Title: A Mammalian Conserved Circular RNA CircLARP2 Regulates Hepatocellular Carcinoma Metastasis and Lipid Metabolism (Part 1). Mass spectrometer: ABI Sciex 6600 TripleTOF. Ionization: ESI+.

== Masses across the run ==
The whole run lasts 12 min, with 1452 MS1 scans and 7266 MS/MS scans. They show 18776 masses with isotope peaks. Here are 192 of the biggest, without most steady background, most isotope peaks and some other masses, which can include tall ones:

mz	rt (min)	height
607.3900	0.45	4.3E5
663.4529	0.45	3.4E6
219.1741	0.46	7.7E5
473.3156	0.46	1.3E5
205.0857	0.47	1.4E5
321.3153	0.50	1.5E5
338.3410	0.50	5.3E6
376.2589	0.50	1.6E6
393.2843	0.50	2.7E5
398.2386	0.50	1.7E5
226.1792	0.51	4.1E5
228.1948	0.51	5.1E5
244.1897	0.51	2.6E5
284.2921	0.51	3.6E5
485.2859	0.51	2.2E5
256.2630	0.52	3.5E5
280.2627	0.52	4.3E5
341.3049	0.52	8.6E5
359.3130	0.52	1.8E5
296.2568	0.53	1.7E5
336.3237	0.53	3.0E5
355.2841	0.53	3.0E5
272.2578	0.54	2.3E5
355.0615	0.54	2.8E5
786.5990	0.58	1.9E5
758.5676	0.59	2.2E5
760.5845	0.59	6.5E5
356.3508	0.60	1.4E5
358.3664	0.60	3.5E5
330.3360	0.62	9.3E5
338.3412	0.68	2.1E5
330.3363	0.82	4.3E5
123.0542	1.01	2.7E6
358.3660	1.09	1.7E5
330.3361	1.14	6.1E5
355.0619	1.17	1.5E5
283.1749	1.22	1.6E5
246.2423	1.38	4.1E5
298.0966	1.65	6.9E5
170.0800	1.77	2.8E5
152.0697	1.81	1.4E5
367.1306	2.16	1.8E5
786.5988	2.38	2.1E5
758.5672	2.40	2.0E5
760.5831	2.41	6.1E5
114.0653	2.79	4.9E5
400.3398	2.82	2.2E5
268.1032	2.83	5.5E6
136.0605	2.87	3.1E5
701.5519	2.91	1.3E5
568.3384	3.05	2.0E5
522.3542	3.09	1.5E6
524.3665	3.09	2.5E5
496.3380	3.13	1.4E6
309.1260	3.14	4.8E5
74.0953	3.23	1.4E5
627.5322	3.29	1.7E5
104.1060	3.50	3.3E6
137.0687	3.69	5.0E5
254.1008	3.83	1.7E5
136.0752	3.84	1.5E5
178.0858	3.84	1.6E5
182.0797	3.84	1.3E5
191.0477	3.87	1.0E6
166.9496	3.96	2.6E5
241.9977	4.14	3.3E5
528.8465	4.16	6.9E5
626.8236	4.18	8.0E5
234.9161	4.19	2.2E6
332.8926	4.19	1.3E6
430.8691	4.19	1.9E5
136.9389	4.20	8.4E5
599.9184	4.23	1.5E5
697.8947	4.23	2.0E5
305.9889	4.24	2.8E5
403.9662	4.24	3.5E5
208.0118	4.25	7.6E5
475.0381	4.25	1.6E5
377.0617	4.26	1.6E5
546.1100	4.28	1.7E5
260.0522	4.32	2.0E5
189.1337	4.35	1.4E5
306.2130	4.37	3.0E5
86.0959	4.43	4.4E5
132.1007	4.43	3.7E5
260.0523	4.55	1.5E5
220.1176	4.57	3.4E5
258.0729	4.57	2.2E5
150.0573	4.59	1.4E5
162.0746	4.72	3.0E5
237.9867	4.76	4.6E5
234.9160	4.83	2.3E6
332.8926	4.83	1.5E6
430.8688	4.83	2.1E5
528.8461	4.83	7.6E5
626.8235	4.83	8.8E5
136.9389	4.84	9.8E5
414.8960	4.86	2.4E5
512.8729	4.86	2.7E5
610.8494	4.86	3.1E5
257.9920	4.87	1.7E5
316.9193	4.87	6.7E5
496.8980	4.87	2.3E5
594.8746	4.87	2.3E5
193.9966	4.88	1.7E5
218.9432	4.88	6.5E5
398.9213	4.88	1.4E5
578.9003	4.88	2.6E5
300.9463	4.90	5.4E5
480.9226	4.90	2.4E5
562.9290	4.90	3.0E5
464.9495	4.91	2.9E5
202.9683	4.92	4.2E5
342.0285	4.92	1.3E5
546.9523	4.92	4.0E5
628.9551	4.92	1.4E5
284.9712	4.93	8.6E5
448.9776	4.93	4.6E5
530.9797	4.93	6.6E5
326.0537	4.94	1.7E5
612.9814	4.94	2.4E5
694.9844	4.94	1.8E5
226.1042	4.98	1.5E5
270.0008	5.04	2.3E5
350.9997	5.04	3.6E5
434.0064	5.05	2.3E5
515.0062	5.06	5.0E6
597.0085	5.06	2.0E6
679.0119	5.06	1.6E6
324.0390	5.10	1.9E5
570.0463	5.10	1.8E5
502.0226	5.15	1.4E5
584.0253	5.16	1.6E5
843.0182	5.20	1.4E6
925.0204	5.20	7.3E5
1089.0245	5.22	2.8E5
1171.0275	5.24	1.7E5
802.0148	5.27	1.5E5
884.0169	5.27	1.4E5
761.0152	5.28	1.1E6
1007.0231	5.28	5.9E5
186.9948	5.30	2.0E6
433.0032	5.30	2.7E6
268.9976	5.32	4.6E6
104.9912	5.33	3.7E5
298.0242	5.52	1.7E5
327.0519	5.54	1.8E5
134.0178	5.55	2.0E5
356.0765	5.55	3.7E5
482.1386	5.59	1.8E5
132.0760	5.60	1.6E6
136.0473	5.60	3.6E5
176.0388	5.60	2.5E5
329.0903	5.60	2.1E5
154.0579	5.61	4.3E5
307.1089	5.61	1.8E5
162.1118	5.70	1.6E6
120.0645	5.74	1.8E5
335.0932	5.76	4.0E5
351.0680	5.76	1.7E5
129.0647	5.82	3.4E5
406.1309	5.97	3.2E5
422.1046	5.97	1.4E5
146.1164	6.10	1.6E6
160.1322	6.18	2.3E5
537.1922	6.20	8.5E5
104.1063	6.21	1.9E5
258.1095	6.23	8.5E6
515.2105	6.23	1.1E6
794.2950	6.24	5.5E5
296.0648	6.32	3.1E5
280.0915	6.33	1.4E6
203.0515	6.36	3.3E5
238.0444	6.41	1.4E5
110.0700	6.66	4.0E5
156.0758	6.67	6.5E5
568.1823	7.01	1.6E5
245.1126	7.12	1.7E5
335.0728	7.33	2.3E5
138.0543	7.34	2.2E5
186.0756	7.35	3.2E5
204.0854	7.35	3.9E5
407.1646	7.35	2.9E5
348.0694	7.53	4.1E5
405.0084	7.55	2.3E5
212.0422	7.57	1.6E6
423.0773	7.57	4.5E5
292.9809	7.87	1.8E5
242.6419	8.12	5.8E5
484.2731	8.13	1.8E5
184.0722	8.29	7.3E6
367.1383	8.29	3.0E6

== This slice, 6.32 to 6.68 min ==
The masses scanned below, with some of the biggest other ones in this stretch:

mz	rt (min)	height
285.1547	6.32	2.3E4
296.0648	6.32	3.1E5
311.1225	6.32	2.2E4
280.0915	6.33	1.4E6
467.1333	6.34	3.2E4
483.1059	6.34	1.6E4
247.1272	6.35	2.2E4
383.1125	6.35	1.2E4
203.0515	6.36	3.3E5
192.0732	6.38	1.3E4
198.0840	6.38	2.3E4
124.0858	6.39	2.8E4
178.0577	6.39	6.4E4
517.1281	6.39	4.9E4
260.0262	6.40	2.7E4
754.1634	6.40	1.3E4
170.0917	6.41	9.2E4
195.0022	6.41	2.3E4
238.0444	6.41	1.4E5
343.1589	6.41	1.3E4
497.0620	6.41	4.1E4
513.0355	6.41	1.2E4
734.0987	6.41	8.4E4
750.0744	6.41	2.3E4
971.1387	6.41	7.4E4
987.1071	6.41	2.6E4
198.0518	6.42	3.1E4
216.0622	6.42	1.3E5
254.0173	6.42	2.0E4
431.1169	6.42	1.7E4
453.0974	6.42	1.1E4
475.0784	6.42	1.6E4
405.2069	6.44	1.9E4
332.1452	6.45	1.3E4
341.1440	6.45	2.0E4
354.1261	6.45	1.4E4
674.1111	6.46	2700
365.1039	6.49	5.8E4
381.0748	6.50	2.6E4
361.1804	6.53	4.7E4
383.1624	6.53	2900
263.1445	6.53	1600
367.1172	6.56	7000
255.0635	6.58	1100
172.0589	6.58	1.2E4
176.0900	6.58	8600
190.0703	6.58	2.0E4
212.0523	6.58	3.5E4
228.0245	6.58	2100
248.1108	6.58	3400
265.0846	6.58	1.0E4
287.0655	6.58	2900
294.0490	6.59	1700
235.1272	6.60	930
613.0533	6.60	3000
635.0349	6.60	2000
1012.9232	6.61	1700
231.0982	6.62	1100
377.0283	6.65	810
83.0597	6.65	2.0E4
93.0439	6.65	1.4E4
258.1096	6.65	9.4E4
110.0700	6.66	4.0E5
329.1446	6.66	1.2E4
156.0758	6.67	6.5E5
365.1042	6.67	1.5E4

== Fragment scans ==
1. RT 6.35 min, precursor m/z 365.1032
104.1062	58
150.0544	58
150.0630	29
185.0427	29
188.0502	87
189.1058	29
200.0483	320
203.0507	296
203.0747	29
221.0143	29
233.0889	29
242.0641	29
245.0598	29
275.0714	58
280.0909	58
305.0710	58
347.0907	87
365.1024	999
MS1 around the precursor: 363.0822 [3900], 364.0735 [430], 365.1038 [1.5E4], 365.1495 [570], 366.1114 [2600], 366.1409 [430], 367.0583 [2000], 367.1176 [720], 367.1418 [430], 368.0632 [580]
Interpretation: Best ion formula, uncertain: C12H22NaO11+.
Peaks: 185.0427 = C6H10NaO5+; 203.0507 = C6H12NaO6+; 275.0714 = C9H16NaO8+ (C3H6O3 lost); 365.1024 = C12H22NaO11+ precursor

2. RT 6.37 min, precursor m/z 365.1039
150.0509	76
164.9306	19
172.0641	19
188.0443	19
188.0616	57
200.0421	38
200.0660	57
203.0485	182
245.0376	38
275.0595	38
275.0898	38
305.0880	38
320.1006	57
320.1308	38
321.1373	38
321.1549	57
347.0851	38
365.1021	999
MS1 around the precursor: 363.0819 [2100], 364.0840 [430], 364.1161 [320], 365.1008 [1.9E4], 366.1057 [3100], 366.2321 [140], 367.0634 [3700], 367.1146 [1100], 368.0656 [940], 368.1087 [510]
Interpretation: Best ion formula, uncertain: C12H22NaO11+. A better scan would help confirm this.

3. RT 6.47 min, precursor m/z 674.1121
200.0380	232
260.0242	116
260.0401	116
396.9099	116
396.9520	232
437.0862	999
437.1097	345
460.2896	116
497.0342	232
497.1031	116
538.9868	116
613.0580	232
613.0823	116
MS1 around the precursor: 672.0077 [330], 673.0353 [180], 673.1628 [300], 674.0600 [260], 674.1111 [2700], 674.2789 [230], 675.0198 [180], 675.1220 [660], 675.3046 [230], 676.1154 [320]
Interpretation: No confident formula. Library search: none.

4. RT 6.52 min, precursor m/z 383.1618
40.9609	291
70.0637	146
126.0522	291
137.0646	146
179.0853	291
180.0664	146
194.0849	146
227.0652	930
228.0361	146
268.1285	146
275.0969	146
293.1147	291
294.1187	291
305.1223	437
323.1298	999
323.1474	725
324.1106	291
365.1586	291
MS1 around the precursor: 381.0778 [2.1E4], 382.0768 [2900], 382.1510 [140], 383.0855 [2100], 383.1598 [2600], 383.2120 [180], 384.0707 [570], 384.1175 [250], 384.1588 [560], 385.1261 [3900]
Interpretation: Ion C13H24N6NaO6+, likely [M+Na]+ of C13H24N6O6; structure open. This ion alone may not settle the call.
Peaks: 70.0637 = C4H8N+; 180.0664 = C9H10NO3+; 228.0361 = C6H6N5O5+; 323.1298 = C12H20N4NaO5+ (CH4N2O lost); 323.1474 = C13H19N6O4+

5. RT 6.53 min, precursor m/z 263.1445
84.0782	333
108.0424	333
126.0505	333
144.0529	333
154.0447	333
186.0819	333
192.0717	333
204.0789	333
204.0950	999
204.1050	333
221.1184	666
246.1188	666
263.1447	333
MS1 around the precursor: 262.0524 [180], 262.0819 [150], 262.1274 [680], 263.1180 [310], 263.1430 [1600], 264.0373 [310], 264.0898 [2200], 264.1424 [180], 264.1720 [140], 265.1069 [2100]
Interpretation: Tentatively Streptidine, NC(N)=NC1C(O)C(O)C(O)C(N=C(N)N)C1O (C8H18N6O4, [M+H]+).
Structure candidates for C8H18N6O4 [M+H]+, most likely first: Streptidine, NC(N)=NC1C(O)C(O)C(O)C(N=C(N)N)C1O: 0.55; not listed: 0.45
Peaks: 246.1188 = C8H16N5O4+ (NH3 lost); 263.1447 = C8H19N6O4+ precursor

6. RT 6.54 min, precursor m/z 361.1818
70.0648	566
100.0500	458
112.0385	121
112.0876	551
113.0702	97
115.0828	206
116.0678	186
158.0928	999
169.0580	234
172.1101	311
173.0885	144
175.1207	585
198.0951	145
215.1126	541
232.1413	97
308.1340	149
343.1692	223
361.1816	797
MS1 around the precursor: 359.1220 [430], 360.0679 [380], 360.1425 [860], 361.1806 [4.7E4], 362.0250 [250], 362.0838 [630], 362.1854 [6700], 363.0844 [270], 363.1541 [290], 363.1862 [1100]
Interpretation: Appears at about the same time as scan 4, and the two masses fit one molecule, C13H24N6O6, as [M+Na]+ there and [M+H]+ here. The ion is then C13H25N6O6+.
Peaks: 70.0648 = C4H8N+; 100.0500 = C3H6N3O+; 112.0385 = C5H6NO2+; 112.0876 = C5H10N3+; 113.0702 = C5H9N2O+; 158.0928 = C6H12N3O2+; 215.1126 = C8H15N4O3+; 232.1413 = C8H18N5O3+; 308.1340 = C13H18N5O4+ (2 H2O + NH3 lost); 343.1692 = C13H23N6O5+ (H2O lost); 361.1816 = C13H25N6O6+ precursor

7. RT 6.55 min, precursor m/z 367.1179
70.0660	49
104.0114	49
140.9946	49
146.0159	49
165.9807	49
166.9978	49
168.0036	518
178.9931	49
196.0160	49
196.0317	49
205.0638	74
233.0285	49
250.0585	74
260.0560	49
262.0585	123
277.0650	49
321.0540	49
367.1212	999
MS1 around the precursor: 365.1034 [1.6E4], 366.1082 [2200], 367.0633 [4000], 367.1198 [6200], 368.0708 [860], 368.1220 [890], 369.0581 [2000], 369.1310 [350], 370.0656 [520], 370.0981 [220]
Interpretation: [M+H-H2O]+ of C14H20N6O5S; a weak lead is S-adenosylhomocysteine, Nc1ncnc2c1ncn2C1OC(CSCCC(N)C(=O)O)C(O)C1O or something close to it. This ion alone may not settle the call.
Peaks: 70.0660 = C4H8N+; 205.0638 = C7H13N2O3S+; 367.1212 = C14H19N6O4S+ precursor

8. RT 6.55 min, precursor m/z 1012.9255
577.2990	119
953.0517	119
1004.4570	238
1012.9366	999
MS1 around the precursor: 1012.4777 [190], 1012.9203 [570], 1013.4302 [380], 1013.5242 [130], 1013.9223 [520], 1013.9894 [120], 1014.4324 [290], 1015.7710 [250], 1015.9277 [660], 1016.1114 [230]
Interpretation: Best ion formula, uncertain: C65H122NO6+. The spectrum may be mixed.

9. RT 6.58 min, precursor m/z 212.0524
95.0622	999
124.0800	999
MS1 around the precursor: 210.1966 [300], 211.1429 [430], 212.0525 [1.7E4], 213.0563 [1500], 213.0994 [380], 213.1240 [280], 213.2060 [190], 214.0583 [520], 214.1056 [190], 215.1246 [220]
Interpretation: The ion is C7H11NNaO5+. This ion alone may not settle the call. Much of the strong signal is not assigned to this ion.

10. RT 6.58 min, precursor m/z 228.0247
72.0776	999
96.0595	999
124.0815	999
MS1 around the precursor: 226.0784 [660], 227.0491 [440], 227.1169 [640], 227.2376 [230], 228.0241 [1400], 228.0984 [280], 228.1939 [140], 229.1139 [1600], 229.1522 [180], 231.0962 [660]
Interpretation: Elutes with scan 9, and together they fit one molecule, C7H11NO5, as [M+Na]+ there and [M+K]+ here. Without that clue: Best ion formula, uncertain: C7H6N3O6+. Much of the strong signal is not assigned to this ion.

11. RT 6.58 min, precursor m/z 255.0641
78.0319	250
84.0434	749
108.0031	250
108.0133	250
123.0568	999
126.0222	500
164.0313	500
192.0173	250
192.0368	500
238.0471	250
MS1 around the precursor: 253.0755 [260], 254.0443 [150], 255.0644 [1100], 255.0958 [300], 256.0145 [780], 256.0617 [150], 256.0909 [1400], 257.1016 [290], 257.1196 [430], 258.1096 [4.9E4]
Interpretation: Best ion formula, uncertain: C7H15N2O6S+. Likely class: Carboxylic acids and derivatives.
Peaks: 84.0434 = C4H6NO+; 126.0222 = C2H8NO3S+

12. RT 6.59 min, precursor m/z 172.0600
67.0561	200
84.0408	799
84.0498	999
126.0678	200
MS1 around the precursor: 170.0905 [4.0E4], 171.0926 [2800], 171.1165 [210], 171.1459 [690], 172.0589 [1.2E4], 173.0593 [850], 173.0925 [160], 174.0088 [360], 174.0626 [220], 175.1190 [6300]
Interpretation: The ion is C7H10NO4+. A better scan would help confirm this. Much of the strong signal is not assigned to this ion.

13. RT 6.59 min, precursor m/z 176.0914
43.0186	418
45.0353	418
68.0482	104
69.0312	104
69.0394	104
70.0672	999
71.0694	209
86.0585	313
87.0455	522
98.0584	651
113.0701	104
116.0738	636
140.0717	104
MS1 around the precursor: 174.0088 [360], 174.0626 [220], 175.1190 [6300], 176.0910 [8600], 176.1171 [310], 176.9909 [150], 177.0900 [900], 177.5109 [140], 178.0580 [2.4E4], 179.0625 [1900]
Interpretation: Best ion formula, uncertain: C7H14NO4+. This spectrum alone may not be enough to confirm it. Much of the strong signal is not assigned to this ion.

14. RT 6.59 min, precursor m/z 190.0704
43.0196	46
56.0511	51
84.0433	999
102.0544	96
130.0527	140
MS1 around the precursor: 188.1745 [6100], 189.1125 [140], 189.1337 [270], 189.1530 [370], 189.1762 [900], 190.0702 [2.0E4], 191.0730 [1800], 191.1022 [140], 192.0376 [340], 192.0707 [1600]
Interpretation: Appears at about the same time as scan 9, and together they fit one molecule, C7H11NO5, as [M+Na]+ there and [M+H]+ here. Putatively N-acetyl-dl-glutamic acid (C7H11NO5, [M+H]+): CC(O)=NC(CCC(=O)O)C(=O)O.
Peaks: 84.0433 = C4H6NO+; 102.0544 = C4H8NO2+ (C3H4O3 lost)

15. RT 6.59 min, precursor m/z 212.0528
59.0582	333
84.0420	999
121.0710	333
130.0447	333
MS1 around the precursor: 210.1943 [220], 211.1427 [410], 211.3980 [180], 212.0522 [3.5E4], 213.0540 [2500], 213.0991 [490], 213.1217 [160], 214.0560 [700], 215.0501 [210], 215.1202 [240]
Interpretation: Appears at about the same time as scan 14, and together they fit one molecule, C7H11NO5, as [M+H]+ there and [M+Na]+ here. The ion is then C7H11NNaO5+.
Structure candidates for C7H11NO5 [M+Na]+, most likely first: N-acetyl-dl-glutamic acid, CC(=O)NC(CCC(=O)O)C(=O)O: 0.27; not listed: 0.73
Peaks: 84.0420 = C2H7NNaO+

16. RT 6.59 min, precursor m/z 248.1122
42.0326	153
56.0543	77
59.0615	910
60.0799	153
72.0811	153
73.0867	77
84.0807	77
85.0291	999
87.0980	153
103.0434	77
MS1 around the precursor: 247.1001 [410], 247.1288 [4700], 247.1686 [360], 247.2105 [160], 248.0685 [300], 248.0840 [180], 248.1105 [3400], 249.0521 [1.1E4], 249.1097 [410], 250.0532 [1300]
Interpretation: acylcarnitine; CAR 3:1;O2; C10H17NO6; [M+H]+. Only the carbons, unsaturation and extra oxygens of the chain are known.
Peaks: 42.0326 = C2H4N+; 60.0799 = C3H10N+; 72.0811 = C4H10N+; 84.0807 = C5H10N+; 85.0291 = C4H5O2+

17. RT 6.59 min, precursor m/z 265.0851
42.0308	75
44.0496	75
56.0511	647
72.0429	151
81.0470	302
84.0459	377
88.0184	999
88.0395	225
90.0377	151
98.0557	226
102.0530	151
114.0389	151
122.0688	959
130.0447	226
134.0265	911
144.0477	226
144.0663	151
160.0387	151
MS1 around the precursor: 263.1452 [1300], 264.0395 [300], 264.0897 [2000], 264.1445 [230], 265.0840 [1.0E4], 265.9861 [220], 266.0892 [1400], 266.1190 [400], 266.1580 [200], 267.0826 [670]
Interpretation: Ion C9H17N2O5S+, likely [M+H]+ of C9H16N2O5S; structure open.
Structure candidates for C9H16N2O5S [M+H]+, most likely first: N-Acetylcystathionine, CC(=O)NC(CSCCC(N)C(=O)O)C(=O)O: 0.44; not listed: 0.56
Peaks: 44.0496 = C2H6N+; 72.0429 = C3H6NO+; 88.0395 = C3H6NO2+; 90.0377 = C3H8NS+; 134.0265 = C4H8NO2S+; 144.0477 = C6H10NOS+; 144.0663 = C6H10NO3+; 160.0387 = C9H6NO2+

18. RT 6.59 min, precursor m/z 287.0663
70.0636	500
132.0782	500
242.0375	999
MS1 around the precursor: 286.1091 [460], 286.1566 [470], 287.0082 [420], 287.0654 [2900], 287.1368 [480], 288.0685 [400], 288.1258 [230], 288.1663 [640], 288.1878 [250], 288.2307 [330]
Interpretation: Appears at about the same time as scan 17, and the two masses fit one molecule, C9H16N2O5S, as [M+H]+ there and [M+Na]+ here. The ion is then C9H16N2NaO5S+.
Peaks: 70.0636 = C4H8N+; 132.0782 = C7H11NNa+

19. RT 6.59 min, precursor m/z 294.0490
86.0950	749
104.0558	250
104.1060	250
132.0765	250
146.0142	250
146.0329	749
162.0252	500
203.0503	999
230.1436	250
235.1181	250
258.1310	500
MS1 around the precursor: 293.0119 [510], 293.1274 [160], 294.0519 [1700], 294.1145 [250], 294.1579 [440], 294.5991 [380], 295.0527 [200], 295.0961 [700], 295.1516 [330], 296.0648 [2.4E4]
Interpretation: Best ion formula, uncertain: C8H18KNO6P+. This ion alone may not settle the call. Much of the strong signal is not assigned to this ion.

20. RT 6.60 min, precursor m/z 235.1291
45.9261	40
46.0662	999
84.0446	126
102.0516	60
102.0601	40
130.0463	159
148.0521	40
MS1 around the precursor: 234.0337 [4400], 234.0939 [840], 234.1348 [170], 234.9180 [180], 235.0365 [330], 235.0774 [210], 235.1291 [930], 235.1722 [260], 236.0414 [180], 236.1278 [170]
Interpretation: Fragments with one fitting formula: 84.0446 C4H6NO+, 46.0662 C2H8N+. No confident formula. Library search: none. The spectrum may be mixed.

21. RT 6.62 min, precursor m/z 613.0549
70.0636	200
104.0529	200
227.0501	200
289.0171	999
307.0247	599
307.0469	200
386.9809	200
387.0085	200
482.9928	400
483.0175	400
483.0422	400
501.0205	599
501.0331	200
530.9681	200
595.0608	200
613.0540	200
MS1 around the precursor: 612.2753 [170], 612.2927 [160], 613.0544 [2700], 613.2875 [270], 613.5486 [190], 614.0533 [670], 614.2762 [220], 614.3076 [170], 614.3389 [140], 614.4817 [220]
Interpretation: The ion is C18H23N4O16P2+. Likely class: Pyrimidine nucleotides. A better scan would help confirm this.
Peaks: 70.0636 = C4H8N+; 613.0540 = C18H23N4O16P2+ precursor

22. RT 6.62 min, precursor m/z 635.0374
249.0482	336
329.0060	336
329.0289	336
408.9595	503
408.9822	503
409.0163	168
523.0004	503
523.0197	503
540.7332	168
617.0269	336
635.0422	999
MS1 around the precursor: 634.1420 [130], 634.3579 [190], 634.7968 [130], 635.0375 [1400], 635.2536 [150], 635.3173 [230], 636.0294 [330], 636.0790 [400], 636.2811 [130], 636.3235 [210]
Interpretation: Tentatively O=c1ccn(C2OC3COP(=O)(O)OC4C(COP(=O)(O)OC3C2O)OC(n2ccc(=O)[nH]c2=O)C4O)c(=O)[nH]1 (C18H22N4O16P2, [M+Na]+).
Structure candidates for C18H22N4O16P2 [M+Na]+, most likely first: O=c1ccn(C2OC3COP(=O)(O)OC4C(COP(=O)(O)OC3C2O)OC(n2ccc(=O)[nH]c2=O)C4O)c(=O)[nH]1: 0.69; not listed: 0.31
Peaks: 617.0269 = C18H20N4NaO15P2+ (H2O lost); 635.0422 = C18H22N4NaO16P2+ precursor

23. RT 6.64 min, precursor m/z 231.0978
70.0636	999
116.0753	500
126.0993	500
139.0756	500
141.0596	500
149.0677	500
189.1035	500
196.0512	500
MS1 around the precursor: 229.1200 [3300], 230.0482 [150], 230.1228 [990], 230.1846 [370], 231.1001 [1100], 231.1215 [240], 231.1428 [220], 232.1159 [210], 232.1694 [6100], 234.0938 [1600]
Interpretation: Best ion formula, uncertain: C9H15N2O5+. A better scan would help confirm this.

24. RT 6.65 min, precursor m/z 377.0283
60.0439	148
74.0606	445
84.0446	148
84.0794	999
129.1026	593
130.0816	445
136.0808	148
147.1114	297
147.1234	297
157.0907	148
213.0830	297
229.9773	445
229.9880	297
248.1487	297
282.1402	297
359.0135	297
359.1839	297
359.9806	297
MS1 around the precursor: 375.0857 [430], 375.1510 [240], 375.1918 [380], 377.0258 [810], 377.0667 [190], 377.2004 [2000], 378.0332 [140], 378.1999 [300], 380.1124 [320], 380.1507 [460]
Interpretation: Fragments with one fitting formula: 147.1234 C5H15N4O+, 147.1114 C6H15N2O2+, 84.0794 C5H10N+, 84.0446 C4H6NO+, 74.0606 C3H8NO+, 60.0439 C2H6NO+. Often a marker: 84.0794 (lysine or pipecolate immonium); isomers are possible. No confident formula. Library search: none. The spectrum may be mixed.

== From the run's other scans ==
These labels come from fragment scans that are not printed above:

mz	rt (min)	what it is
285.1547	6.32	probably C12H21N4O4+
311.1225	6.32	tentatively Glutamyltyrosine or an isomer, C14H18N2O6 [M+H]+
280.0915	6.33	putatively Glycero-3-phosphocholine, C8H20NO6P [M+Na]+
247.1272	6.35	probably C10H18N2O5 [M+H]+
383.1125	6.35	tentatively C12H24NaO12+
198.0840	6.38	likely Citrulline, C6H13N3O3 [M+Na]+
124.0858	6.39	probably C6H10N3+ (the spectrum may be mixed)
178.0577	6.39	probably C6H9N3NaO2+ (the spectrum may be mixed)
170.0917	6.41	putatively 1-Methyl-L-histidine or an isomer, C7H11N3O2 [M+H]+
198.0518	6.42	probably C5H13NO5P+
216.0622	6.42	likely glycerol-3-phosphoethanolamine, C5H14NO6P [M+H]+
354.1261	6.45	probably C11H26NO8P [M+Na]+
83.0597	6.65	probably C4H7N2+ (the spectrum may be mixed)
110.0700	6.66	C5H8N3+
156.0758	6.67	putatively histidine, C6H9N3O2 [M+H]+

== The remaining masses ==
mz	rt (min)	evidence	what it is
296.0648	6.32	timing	probably [M+K]+ of the molecule that gives 280.0915 (putatively Glycero-3-phosphocholine)
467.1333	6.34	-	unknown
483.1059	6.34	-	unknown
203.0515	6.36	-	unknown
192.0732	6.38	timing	probably [M+Na]+ of the molecule that gives 170.0917 (putatively 1-Methyl-L-histidine or an isomer)
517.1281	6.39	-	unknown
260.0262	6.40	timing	probably [M+2Na-H]+ of the molecule that gives 216.0622 (likely glycerol-3-phosphoethanolamine)
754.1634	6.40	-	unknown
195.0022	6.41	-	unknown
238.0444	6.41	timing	probably [M+Na]+ of the molecule that gives 216.0622 (likely glycerol-3-phosphoethanolamine)
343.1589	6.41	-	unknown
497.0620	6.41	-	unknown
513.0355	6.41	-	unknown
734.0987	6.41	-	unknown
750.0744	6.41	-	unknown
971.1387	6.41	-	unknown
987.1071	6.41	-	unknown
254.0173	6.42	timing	probably [M+K]+ of the molecule that gives 216.0622 (likely glycerol-3-phosphoethanolamine)
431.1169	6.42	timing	probably [2M+H]+ of the molecule that gives 216.0622 (likely glycerol-3-phosphoethanolamine)
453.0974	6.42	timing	probably [2M+Na]+ of the molecule that gives 216.0622 (likely glycerol-3-phosphoethanolamine)
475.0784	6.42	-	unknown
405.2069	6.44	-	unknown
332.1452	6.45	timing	probably [M+H]+ of the molecule that gives 354.1261 (C11H26NO8P)
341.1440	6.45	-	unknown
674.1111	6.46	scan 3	unknown
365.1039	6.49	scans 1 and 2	tentatively C12H22NaO11+
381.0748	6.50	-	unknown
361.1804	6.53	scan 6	probably C13H24N6O6 [M+H]+
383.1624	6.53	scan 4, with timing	probably [M+Na]+ of the molecule that gives 361.1804 (C13H24N6O6)
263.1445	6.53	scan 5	tentatively Streptidine, C8H18N6O4 [M+H]+
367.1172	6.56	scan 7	tentatively S-adenosylhomocysteine or an isomer, C14H20N6O5S [M+H-H2O]+
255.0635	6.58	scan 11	tentatively C7H15N2O6S+
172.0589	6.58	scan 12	probably C7H10NO4+ (the spectrum may be mixed)
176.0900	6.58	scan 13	tentatively C7H14NO4+ (the spectrum may be mixed)
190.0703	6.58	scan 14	putatively N-acetyl-dl-glutamic acid, C7H11NO5 [M+H]+
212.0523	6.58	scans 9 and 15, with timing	probably [M+Na]+ of the molecule that gives 190.0703 (putatively N-acetyl-dl-glutamic acid)
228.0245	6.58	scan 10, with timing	tentatively C7H6N3O6+ (the spectrum may be mixed), though it may just be [M+K]+ of the molecule that gives 190.0703 (putatively N-acetyl-dl-glutamic acid)
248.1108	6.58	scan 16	CAR 3:1;O2, C10H17NO6 [M+H]+
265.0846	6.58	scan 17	probably C9H16N2O5S [M+H]+
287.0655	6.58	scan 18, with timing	probably [M+Na]+ of the molecule that gives 265.0846 (C9H16N2O5S)
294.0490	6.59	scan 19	tentatively C8H18KNO6P+ (the spectrum may be mixed)
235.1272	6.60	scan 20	unknown
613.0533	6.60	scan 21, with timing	probably [M+H]+ of the molecule that gives 635.0349 (C18H22N4O16P2)
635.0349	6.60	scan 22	tentatively O=c1ccn(C2OC3COP(=O)(O)OC4C(COP(=O)(O)OC3C2O)OC(n2ccc(=O)[nH]c2=O)C4O)c(=O)[nH]1, C18H22N4O16P2 [M+Na]+
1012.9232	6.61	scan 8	tentatively C65H122NO6+ (the spectrum may be mixed)
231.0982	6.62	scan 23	tentatively C9H15N2O5+
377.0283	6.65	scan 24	unknown
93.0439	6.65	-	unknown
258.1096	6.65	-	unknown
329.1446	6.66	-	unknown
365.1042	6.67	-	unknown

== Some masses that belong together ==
- At 6.33 min, 2 masses probably come from one molecule, putatively Glycero-3-phosphocholine (C8H20NO6P): 280.0915 [M+Na]+ and 296.0648 [M+K]+.
- At 6.41 min, 2 masses probably come from one molecule, putatively 1-Methyl-L-histidine or an isomer (C7H11N3O2): 170.0917 [M+H]+ and 192.0732 [M+Na]+.
- At 6.42 min, 6 masses probably come from one molecule, likely glycerol-3-phosphoethanolamine (C5H14NO6P): 216.0622 [M+H]+, 238.0444 [M+Na]+, 254.0173 [M+K]+, 260.0262 [M+2Na-H]+, 431.1169 [2M+H]+ and 453.0974 [2M+Na]+.
- At 6.45 min, 2 masses probably come from one molecule, C11H26NO8P: 354.1261 [M+Na]+ and 332.1452 [M+H]+.
- At 6.53 min, 2 masses probably come from one molecule, C13H24N6O6: 361.1804 [M+H]+ and 383.1624 [M+Na]+.
- At 6.58 min, 2 masses probably come from one molecule, putatively N-acetyl-dl-glutamic acid (C7H11NO5): 190.0703 [M+H]+ and 212.0523 [M+Na]+.
- At 6.58 min, 2 masses probably come from one molecule, C9H16N2O5S: 265.0846 [M+H]+ and 287.0655 [M+Na]+.
- At 6.60 min, 2 masses probably come from one molecule, tentatively O=c1ccn(C2OC3COP(=O)(O)OC4C(COP(=O)(O)OC3C2O)OC(n2ccc(=O)[nH]c2=O)C4O)c(=O)[nH]1 (C18H22N4O16P2): 635.0349 [M+Na]+ and 613.0533 [M+H]+.